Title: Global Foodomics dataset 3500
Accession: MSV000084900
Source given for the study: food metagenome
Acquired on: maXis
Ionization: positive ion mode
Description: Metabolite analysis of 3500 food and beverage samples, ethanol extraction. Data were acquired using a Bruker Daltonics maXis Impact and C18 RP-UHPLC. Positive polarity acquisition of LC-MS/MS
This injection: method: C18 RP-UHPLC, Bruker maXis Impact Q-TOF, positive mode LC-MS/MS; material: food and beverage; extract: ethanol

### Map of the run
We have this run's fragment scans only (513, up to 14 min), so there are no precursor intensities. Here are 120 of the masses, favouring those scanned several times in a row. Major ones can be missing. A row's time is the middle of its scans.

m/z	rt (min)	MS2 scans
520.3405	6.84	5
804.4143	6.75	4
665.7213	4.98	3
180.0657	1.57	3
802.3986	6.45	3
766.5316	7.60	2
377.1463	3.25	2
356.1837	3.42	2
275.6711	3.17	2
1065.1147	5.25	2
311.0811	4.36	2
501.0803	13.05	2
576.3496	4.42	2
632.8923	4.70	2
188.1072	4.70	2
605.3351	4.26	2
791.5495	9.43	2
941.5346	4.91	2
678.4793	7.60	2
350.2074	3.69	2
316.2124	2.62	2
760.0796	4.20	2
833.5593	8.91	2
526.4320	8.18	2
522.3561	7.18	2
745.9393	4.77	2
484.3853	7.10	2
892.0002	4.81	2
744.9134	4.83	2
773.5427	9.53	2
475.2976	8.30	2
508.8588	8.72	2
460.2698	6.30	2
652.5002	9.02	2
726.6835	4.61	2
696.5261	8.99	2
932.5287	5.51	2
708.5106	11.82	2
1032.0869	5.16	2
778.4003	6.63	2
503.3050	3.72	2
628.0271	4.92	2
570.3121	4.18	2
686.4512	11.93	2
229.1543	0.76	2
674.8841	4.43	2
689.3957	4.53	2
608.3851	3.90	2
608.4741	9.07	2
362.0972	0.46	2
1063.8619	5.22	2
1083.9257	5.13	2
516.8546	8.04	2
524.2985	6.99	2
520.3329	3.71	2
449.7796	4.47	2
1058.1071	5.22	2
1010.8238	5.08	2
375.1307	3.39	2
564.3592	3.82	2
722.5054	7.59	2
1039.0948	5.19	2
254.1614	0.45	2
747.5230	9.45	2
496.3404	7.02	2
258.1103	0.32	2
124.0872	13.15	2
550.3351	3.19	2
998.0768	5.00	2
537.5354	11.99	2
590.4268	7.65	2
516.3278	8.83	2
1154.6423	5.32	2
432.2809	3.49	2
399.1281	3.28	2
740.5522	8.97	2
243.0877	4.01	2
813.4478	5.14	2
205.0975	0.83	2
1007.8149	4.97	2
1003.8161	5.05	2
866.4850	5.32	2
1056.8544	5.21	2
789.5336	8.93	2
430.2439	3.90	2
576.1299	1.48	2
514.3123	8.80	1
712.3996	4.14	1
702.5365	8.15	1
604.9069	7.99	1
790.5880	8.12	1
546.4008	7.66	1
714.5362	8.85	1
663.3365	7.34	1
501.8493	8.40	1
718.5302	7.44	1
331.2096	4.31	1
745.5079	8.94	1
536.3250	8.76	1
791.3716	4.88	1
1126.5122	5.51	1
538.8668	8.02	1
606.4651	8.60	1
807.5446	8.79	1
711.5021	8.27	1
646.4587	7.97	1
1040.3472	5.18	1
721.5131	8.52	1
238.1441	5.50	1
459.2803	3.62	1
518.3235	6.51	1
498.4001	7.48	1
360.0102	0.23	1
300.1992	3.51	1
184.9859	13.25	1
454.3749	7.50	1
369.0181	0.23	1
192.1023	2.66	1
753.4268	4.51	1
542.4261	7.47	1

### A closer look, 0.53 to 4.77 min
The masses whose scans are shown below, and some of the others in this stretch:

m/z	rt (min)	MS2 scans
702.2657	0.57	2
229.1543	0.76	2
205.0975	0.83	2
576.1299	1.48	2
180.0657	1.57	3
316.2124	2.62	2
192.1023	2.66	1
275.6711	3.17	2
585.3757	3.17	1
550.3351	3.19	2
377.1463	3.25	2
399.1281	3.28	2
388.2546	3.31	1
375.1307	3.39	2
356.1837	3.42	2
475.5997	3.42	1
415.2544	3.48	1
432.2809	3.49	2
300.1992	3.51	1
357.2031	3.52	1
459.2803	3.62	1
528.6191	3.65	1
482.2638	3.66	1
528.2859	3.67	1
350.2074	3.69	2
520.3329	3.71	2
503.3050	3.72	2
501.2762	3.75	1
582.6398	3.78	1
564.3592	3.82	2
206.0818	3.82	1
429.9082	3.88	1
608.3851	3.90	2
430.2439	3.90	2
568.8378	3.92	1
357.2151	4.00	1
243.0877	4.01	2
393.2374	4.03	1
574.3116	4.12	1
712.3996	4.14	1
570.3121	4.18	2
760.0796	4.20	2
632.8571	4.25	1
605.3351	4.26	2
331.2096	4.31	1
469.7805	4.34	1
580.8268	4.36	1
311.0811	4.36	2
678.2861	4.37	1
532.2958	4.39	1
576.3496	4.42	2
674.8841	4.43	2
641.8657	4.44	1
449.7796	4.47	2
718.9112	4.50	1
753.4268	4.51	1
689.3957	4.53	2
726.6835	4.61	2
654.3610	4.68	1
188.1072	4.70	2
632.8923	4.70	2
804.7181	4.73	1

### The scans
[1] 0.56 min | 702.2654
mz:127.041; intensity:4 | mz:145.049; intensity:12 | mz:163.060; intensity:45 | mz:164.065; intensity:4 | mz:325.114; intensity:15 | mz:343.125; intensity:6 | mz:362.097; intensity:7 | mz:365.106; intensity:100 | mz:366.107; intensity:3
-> No confident match or formula.

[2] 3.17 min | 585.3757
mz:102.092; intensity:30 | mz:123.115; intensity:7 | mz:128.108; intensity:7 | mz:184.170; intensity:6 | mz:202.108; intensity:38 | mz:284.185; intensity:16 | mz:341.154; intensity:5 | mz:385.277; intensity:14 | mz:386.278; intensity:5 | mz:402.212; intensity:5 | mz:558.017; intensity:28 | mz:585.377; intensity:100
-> Likely formula C30H52N2O9 ([M+H]+, ion C30H53N2O9+).
Peak formulas, by exact mass: 102.092 C5H12NO+; 128.108 C7H14NO+; 184.170 C11H22NO+; 202.108 C9H16NO4+; 402.212 C19H32NO8+ loss of C11H21NO; 585.377 C30H53N2O9+ precursor

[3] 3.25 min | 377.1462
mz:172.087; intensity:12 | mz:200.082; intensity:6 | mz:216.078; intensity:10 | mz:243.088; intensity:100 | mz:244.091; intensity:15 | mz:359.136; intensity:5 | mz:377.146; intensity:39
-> Putatively Riboflavin (C17H20N4O6, [M+H]+): Cc1cc2nc3c(=O)[nH]c(=O)nc-3n(CC(O)C(O)C(O)CO)c2cc1C.
Peak formulas, by exact mass: 172.087 C10H10N3+; 200.082 C11H10N3O+ loss of C6H11NO5; 359.136 C17H19N4O5+ loss of H2O; 377.146 C17H21N4O6+ precursor

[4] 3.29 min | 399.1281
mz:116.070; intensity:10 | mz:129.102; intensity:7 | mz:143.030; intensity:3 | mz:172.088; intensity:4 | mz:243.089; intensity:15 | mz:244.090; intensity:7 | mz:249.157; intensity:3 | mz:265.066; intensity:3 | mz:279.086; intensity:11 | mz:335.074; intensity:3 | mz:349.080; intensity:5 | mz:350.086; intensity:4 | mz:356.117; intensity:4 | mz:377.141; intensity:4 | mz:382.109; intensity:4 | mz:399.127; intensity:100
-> Appears at about the same time as scan 3, and together they fit one molecule, C17H20N4O6, as [M+H]+ there and [M+Na]+ here. Likely Riboflavin, Cc1cc2nc3c(=O)[nH]c(=O)nc-3n(CC(O)C(O)C(O)CO)c2cc1C (C17H20N4O6, [M+Na]+). Likely class: Pteridines and derivatives.
Peak formulas, by exact mass: 116.070 C5H10NO2+; 129.102 C6H13N2O+; 172.088 C10H10N3+; 243.089 C12H11N4O2+ (*n1c2nc(=O)[nH]c(=O)c-2nc2cc(C)c(C)cc21); 399.127 C17H20N4NaO6+ precursor
Chance of each structure for C17H20N4O6 [M+Na]+: Riboflavin, Cc1cc2nc3c(=O)[nH]c(=O)nc-3n(CC(O)C(O)C(O)CO)c2cc1C: 0.78; Cc1cc(CC(O)C(O)C(O)CO)c2nc3[nH]c(=O)[nH]c(=O)c3nc2c1C: 0.04; Cc1cc2nc(-c3nnco3)c(=O)n(CC(O)C(O)C(O)CO)c2cc1C: 0.04; Cc1cc2nc3[nH]c(=O)n(CC(O)C(O)C(O)CO)c(=O)c3nc2cc1C: 0.04; other: 0.10

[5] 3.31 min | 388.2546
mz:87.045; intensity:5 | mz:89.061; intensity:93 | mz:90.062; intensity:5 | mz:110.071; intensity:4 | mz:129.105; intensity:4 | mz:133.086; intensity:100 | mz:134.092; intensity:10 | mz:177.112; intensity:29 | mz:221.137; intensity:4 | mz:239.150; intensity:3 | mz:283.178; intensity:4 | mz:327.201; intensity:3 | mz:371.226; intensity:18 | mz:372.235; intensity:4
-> Likely Octaethylene glycol, OCCOCCOCCOCCOCCOCCOCCOCCO (C16H34O9, [M+NH4]+). Likely class: Organooxygen compounds.
Peak formulas, by exact mass: 89.061 C4H9O2+ (*CCOCCO); 133.086 C6H13O3+ (*CCOCCOCCO); 177.112 C8H17O4+ (*CCOCCOCCOCCO)
Chance of each structure for C16H34O9 [M+NH4]+: Octaethylene glycol, OCCOCCOCCOCCOCCOCCOCCOCCO: 0.89; other: 0.11

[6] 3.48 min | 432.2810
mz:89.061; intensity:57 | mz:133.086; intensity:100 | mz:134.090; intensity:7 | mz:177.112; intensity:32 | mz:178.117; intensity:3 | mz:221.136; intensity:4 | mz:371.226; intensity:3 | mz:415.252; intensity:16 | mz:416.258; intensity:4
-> Likely Nonaethylene glycol, OCCOCCOCCOCCOCCOCCOCCOCCOCCO (C18H38O10, [M+NH4]+). Likely class: Organooxygen compounds.
Peak formulas, by exact mass: 89.061 C4H9O2+ (*CCOCCO); 133.086 C6H13O3+ (*CCOCCOCCO); 177.112 C8H17O4+ (*CCOCCOCCOCCO)
Chance of each structure for C18H38O10 [M+NH4]+: Nonaethylene glycol, OCCOCCOCCOCCOCCOCCOCCOCCOCCO: 0.87; other: 0.13

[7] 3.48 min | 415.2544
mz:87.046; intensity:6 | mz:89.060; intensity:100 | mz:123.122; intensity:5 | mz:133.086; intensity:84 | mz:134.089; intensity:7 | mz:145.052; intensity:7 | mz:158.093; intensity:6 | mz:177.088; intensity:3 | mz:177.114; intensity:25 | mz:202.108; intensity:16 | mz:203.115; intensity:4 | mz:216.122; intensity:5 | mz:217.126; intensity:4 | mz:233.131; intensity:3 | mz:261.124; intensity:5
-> Comes out with scan 6, and together they fit one molecule, C18H38O10, as [M+NH4]+ there and [M+H]+ here. Likely Nonaethylene glycol, OCCOCCOCCOCCOCCOCCOCCOCCOCCO (C18H38O10, [M+H]+). Likely class: Organooxygen compounds.
Peak formulas, by exact mass: 89.060 C4H9O2+ (*CCOCCO); 133.086 C6H13O3+ (*CCOCCOCCO)
Chance of each structure for C18H38O10 [M+H]+: Nonaethylene glycol, OCCOCCOCCOCCOCCOCCOCCOCCOCCO: 0.83; other: 0.17

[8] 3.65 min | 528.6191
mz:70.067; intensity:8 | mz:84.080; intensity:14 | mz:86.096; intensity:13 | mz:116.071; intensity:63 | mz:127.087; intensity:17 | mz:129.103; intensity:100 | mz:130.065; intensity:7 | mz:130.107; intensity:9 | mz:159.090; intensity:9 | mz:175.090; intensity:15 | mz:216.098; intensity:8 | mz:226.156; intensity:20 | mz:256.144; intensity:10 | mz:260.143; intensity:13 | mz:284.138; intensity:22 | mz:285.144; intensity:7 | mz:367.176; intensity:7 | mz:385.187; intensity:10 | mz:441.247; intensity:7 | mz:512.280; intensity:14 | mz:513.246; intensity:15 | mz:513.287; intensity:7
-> Fragments with one fitting formula: 130.065 C9H8N+, 129.103 C6H13N2O+, 127.087 C6H11N2O+.

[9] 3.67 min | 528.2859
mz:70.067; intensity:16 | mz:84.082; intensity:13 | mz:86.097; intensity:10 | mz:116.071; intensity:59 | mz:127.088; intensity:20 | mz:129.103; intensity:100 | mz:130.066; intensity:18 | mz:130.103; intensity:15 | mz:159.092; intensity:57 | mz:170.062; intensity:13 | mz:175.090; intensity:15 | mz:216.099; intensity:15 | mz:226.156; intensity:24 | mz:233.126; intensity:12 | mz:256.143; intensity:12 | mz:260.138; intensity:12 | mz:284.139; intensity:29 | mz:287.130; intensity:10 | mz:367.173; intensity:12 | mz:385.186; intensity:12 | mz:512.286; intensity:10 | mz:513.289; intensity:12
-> Fragments with one fitting formula: 159.092 C10H11N2+, 129.103 C6H13N2O+, 116.071 C5H10NO2+, 86.097 C5H12N+. Commonly read as 159.092 (tryptophan immonium), though other structures fit.

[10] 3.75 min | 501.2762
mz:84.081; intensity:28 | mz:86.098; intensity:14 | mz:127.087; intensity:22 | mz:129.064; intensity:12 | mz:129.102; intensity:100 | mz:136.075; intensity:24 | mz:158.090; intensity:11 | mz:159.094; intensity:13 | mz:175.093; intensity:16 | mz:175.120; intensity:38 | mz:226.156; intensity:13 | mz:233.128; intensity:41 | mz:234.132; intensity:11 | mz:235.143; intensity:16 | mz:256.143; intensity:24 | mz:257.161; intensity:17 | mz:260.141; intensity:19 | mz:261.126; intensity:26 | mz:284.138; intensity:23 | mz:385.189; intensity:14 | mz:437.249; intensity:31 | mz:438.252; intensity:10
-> Fragments with one fitting formula: 127.087 C6H11N2O+, 84.081 C5H10N+. Commonly read as 84.081 (lysine or pipecolate immonium), though other structures fit.

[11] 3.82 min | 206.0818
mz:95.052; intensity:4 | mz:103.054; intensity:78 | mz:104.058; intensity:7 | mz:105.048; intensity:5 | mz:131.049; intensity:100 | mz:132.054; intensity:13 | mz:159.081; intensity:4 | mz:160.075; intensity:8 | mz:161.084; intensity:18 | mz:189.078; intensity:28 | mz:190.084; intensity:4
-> Best ion formula, uncertain: C11H12NO3+. This spectrum alone may not be enough to confirm it.
Peak formulas, by exact mass: 103.054 C8H7+ loss of C3H5NO3; 131.049 C9H7O+ loss of C2H5NO2; 161.084 C10H11NO+•; 189.078 C11H11NO2+•
Chance of each structure for C11H11NO3 [M+H]+: N-Cinnamoylglycine, O=C(O)CNC(=O)C=Cc1ccccc1: 0.24; other: 0.76

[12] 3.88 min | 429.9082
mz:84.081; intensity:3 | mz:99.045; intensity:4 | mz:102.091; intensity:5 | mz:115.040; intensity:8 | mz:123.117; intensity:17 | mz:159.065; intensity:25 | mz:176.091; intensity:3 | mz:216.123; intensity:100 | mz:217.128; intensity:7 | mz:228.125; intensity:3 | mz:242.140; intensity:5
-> Fragments with one fitting formula: 159.065 C7H11O4+, 123.117 C9H15+, 115.040 C5H7O3+, 102.091 C5H12NO+.

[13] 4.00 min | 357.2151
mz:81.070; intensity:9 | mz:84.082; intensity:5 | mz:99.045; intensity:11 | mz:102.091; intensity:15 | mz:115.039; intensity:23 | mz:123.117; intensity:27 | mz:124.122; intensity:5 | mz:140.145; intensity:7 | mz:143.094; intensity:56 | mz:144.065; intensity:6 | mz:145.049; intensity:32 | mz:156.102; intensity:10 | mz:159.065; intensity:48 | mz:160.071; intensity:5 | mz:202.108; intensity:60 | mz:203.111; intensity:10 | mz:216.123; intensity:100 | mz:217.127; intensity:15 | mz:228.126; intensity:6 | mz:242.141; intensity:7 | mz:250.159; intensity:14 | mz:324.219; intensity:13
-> Likely magnesium adduct ion: MgC17H34N2O2Cl+.

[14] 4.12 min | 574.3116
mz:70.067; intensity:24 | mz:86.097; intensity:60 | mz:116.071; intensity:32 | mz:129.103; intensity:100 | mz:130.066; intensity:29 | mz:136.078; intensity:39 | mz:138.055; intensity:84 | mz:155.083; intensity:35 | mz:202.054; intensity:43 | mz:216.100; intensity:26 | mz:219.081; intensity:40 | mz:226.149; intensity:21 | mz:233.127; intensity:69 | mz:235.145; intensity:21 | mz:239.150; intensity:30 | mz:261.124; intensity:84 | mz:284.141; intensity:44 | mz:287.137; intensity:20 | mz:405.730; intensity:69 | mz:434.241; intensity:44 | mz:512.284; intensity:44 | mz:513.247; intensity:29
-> Fragments with one fitting formula: 138.055 C7H8NO2+, 130.066 C9H8N+, 116.071 C5H10NO2+, 86.097 C5H12N+. Commonly read as 130.066 (indole methylene), 86.097 (leucine or isoleucine immonium), though other structures fit.

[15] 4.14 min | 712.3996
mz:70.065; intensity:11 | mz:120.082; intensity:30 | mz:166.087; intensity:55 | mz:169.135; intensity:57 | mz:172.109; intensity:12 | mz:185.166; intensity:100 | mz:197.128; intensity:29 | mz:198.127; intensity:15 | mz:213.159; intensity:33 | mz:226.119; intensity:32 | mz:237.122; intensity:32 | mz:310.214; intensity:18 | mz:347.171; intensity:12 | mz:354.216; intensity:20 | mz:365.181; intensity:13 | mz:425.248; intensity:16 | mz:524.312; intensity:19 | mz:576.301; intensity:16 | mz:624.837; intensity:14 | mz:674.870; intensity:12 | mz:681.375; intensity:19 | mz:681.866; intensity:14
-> Fragments with one fitting formula: 172.109 C7H14N3O2+, 120.082 C8H10N+, 70.065 C4H8N+. Commonly read as 120.082 (phenylalanine immonium), though other structures fit.

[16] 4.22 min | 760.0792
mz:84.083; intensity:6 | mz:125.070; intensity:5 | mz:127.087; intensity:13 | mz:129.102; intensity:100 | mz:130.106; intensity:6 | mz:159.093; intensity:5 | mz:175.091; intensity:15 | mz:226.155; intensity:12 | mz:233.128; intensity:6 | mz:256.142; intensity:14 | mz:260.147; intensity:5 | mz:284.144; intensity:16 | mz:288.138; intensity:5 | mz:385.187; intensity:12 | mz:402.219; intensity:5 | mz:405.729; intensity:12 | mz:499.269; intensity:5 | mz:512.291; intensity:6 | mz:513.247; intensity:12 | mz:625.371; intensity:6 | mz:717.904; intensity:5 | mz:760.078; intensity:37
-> Fragments with one fitting formula: 129.102 C6H13N2O+, 127.087 C6H11N2O+.

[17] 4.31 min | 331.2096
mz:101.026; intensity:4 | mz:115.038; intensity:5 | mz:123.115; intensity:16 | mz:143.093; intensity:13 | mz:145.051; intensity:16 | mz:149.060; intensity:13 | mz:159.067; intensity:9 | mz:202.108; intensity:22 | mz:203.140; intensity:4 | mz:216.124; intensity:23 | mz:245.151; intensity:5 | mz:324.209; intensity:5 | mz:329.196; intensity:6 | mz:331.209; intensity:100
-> Fragments with one fitting formula: 143.093 C5H11N4O+.

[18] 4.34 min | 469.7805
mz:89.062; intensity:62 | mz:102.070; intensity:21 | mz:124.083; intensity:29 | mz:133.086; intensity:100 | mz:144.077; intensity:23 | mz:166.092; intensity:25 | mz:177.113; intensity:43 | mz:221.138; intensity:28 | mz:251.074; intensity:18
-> Fragments with one fitting formula: 144.077 C5H10N3O2+, 133.086 C6H13O3+. Commonly read as 133.086 (polyethylene glycol unit), though other structures fit.

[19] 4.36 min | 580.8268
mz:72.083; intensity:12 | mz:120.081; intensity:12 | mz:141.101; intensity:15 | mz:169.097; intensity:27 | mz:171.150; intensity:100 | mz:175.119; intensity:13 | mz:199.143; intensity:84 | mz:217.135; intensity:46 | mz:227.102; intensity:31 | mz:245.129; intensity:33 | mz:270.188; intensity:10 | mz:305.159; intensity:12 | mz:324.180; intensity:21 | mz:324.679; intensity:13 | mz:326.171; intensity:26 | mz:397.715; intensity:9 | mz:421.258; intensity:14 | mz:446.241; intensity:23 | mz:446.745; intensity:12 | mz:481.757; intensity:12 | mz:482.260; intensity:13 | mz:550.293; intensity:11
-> Fragments with one fitting formula: 171.150 C9H19N2O+, 169.097 C8H13N2O2+, 120.081 C8H10N+.

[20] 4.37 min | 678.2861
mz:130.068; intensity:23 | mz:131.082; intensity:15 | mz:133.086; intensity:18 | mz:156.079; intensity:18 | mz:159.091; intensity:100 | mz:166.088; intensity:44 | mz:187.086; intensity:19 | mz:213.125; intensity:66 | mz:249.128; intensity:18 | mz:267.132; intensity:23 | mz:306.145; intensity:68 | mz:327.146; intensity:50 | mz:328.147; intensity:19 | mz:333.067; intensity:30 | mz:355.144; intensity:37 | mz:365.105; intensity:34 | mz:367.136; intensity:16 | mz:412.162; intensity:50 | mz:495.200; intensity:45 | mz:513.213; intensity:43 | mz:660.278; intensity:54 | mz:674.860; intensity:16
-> Precursor loses H2O to 660.278. Fragments with one fitting formula: 133.086 C6H13O3+, 131.082 C5H11N2O2+. Commonly read as 133.086 (polyethylene glycol unit), though other structures fit. Ranked ion formulas (unconfirmed): C31H39F3N7O7+ 0.33; C34H38F2N7O6+ 0.33; C35H42FN5O6P+ 0.33.

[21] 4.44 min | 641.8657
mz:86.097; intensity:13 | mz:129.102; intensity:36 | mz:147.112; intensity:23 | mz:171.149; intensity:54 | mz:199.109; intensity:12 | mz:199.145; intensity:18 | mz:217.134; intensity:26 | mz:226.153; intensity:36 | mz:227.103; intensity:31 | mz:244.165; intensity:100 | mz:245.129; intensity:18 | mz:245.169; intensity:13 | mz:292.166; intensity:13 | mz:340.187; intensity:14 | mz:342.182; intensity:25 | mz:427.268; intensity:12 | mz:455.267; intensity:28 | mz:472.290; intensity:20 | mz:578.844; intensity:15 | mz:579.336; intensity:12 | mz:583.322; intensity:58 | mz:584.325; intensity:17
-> Fragments with one fitting formula: 86.097 C5H12N+.

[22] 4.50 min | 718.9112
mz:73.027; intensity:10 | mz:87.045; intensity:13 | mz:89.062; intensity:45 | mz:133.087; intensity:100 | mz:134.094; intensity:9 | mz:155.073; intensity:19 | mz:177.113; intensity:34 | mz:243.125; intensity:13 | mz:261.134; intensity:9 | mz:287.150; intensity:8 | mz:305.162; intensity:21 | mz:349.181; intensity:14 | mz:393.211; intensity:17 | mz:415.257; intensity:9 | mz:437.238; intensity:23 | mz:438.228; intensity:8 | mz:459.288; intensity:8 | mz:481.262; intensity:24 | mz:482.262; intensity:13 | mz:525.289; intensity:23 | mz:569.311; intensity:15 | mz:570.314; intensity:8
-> Fragments with one fitting formula: 133.087 C6H13O3+, 87.045 C4H7O2+. Commonly read as 133.087 (polyethylene glycol unit), though other structures fit.

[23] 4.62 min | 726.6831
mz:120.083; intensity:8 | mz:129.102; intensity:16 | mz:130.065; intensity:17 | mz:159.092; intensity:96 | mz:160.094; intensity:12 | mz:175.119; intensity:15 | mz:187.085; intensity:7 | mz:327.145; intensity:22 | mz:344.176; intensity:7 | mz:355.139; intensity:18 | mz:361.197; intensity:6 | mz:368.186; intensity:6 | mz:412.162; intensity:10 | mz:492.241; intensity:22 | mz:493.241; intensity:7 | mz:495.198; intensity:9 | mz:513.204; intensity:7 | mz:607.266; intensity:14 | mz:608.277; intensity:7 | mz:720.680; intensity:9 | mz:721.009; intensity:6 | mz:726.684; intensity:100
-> Fragments with one fitting formula: 159.092 C10H11N2+, 130.065 C9H8N+. Commonly read as 159.092 (tryptophan immonium), 130.065 (indole methylene), though other structures fit.

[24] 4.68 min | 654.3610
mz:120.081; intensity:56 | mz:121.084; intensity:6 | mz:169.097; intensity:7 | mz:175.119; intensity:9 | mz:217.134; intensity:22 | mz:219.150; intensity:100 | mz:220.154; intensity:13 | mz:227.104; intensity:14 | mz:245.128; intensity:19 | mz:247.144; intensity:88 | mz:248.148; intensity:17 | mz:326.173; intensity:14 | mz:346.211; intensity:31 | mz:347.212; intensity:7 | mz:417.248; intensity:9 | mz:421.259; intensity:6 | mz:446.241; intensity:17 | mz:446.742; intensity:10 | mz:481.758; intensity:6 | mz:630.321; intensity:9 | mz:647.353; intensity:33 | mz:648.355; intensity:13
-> Fragments with one fitting formula: 169.097 C8H13N2O2+, 120.081 C8H10N+. Commonly read as 120.081 (phenylalanine immonium), though other structures fit.

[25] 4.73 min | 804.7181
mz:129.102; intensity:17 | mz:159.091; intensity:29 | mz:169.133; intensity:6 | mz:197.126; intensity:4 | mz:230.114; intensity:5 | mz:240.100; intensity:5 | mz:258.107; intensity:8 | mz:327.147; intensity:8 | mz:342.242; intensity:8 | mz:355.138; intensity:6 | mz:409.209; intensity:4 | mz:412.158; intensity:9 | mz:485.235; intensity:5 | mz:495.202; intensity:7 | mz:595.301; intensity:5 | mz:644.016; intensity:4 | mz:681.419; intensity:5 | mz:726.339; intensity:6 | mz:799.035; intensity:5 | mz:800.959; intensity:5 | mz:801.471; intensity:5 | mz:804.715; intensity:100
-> Fragments with one fitting formula: 129.102 C6H13N2O+.

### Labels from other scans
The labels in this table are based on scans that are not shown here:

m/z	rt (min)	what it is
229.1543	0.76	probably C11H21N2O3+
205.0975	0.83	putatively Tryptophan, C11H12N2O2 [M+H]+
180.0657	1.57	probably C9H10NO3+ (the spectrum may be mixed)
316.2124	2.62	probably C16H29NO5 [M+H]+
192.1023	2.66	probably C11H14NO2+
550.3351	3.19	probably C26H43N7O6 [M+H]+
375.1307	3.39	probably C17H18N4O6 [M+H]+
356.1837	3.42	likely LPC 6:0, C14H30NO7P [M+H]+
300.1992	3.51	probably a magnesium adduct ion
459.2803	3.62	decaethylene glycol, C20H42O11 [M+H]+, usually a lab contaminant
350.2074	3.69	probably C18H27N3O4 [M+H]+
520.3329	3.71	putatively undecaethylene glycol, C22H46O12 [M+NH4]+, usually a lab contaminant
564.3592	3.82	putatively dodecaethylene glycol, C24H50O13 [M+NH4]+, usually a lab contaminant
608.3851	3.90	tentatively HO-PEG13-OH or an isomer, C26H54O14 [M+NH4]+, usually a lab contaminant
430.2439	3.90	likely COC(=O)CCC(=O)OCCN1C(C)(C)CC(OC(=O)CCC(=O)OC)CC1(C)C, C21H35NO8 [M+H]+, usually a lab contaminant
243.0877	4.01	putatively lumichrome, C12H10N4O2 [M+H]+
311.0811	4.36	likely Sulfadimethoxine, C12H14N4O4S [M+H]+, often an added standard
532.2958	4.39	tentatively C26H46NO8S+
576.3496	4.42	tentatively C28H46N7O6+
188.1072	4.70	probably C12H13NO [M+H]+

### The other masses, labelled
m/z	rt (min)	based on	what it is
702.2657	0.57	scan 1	no label
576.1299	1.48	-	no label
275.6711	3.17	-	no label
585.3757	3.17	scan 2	probably C30H52N2O9 [M+H]+
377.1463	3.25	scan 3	putatively Riboflavin, C17H20N4O6 [M+H]+
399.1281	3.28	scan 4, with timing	probably [M+Na]+ of the molecule that gives 377.1463 (putatively Riboflavin)
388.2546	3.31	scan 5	likely Octaethylene glycol, C16H34O9 [M+NH4]+, usually a lab contaminant
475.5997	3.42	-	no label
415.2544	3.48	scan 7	likely Nonaethylene glycol, C18H38O10 [M+H]+, usually a lab contaminant
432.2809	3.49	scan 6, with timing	probably [M+NH4]+ of the molecule that gives 415.2544 (likely Nonaethylene glycol), usually a lab contaminant
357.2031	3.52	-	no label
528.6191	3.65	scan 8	no label
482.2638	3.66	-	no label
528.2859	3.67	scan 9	no label
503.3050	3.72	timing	probably [M+H]+ of the molecule that gives 520.3329 (putatively undecaethylene glycol), usually a lab contaminant
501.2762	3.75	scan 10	no label
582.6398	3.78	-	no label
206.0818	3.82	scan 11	tentatively C11H12NO3+
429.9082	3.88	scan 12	no label
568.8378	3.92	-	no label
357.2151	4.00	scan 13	probably a magnesium adduct ion
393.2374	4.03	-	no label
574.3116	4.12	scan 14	no label
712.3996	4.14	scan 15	no label
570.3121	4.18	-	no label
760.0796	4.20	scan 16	no label
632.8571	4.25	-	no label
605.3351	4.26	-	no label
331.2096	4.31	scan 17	no label
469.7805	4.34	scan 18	no label
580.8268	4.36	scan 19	no label
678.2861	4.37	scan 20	no label
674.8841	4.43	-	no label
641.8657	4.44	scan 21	no label
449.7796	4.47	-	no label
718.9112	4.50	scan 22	no label
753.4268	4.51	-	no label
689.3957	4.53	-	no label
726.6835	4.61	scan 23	no label
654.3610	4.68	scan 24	no label
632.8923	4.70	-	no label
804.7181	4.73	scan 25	no label

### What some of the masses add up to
- At 3.25 min, 2 masses probably come from one molecule, putatively Riboflavin (C17H20N4O6): 377.1463 [M+H]+ and 399.1281 [M+Na]+.
- At 3.48 min, 2 masses probably come from one molecule, likely Nonaethylene glycol (C18H38O10), usually a lab contaminant: 415.2544 [M+H]+ and 432.2809 [M+NH4]+.
- At 3.71 min, 2 masses probably come from one molecule, putatively undecaethylene glycol (C22H46O12), usually a lab contaminant: 520.3329 [M+NH4]+ and 503.3050 [M+H]+.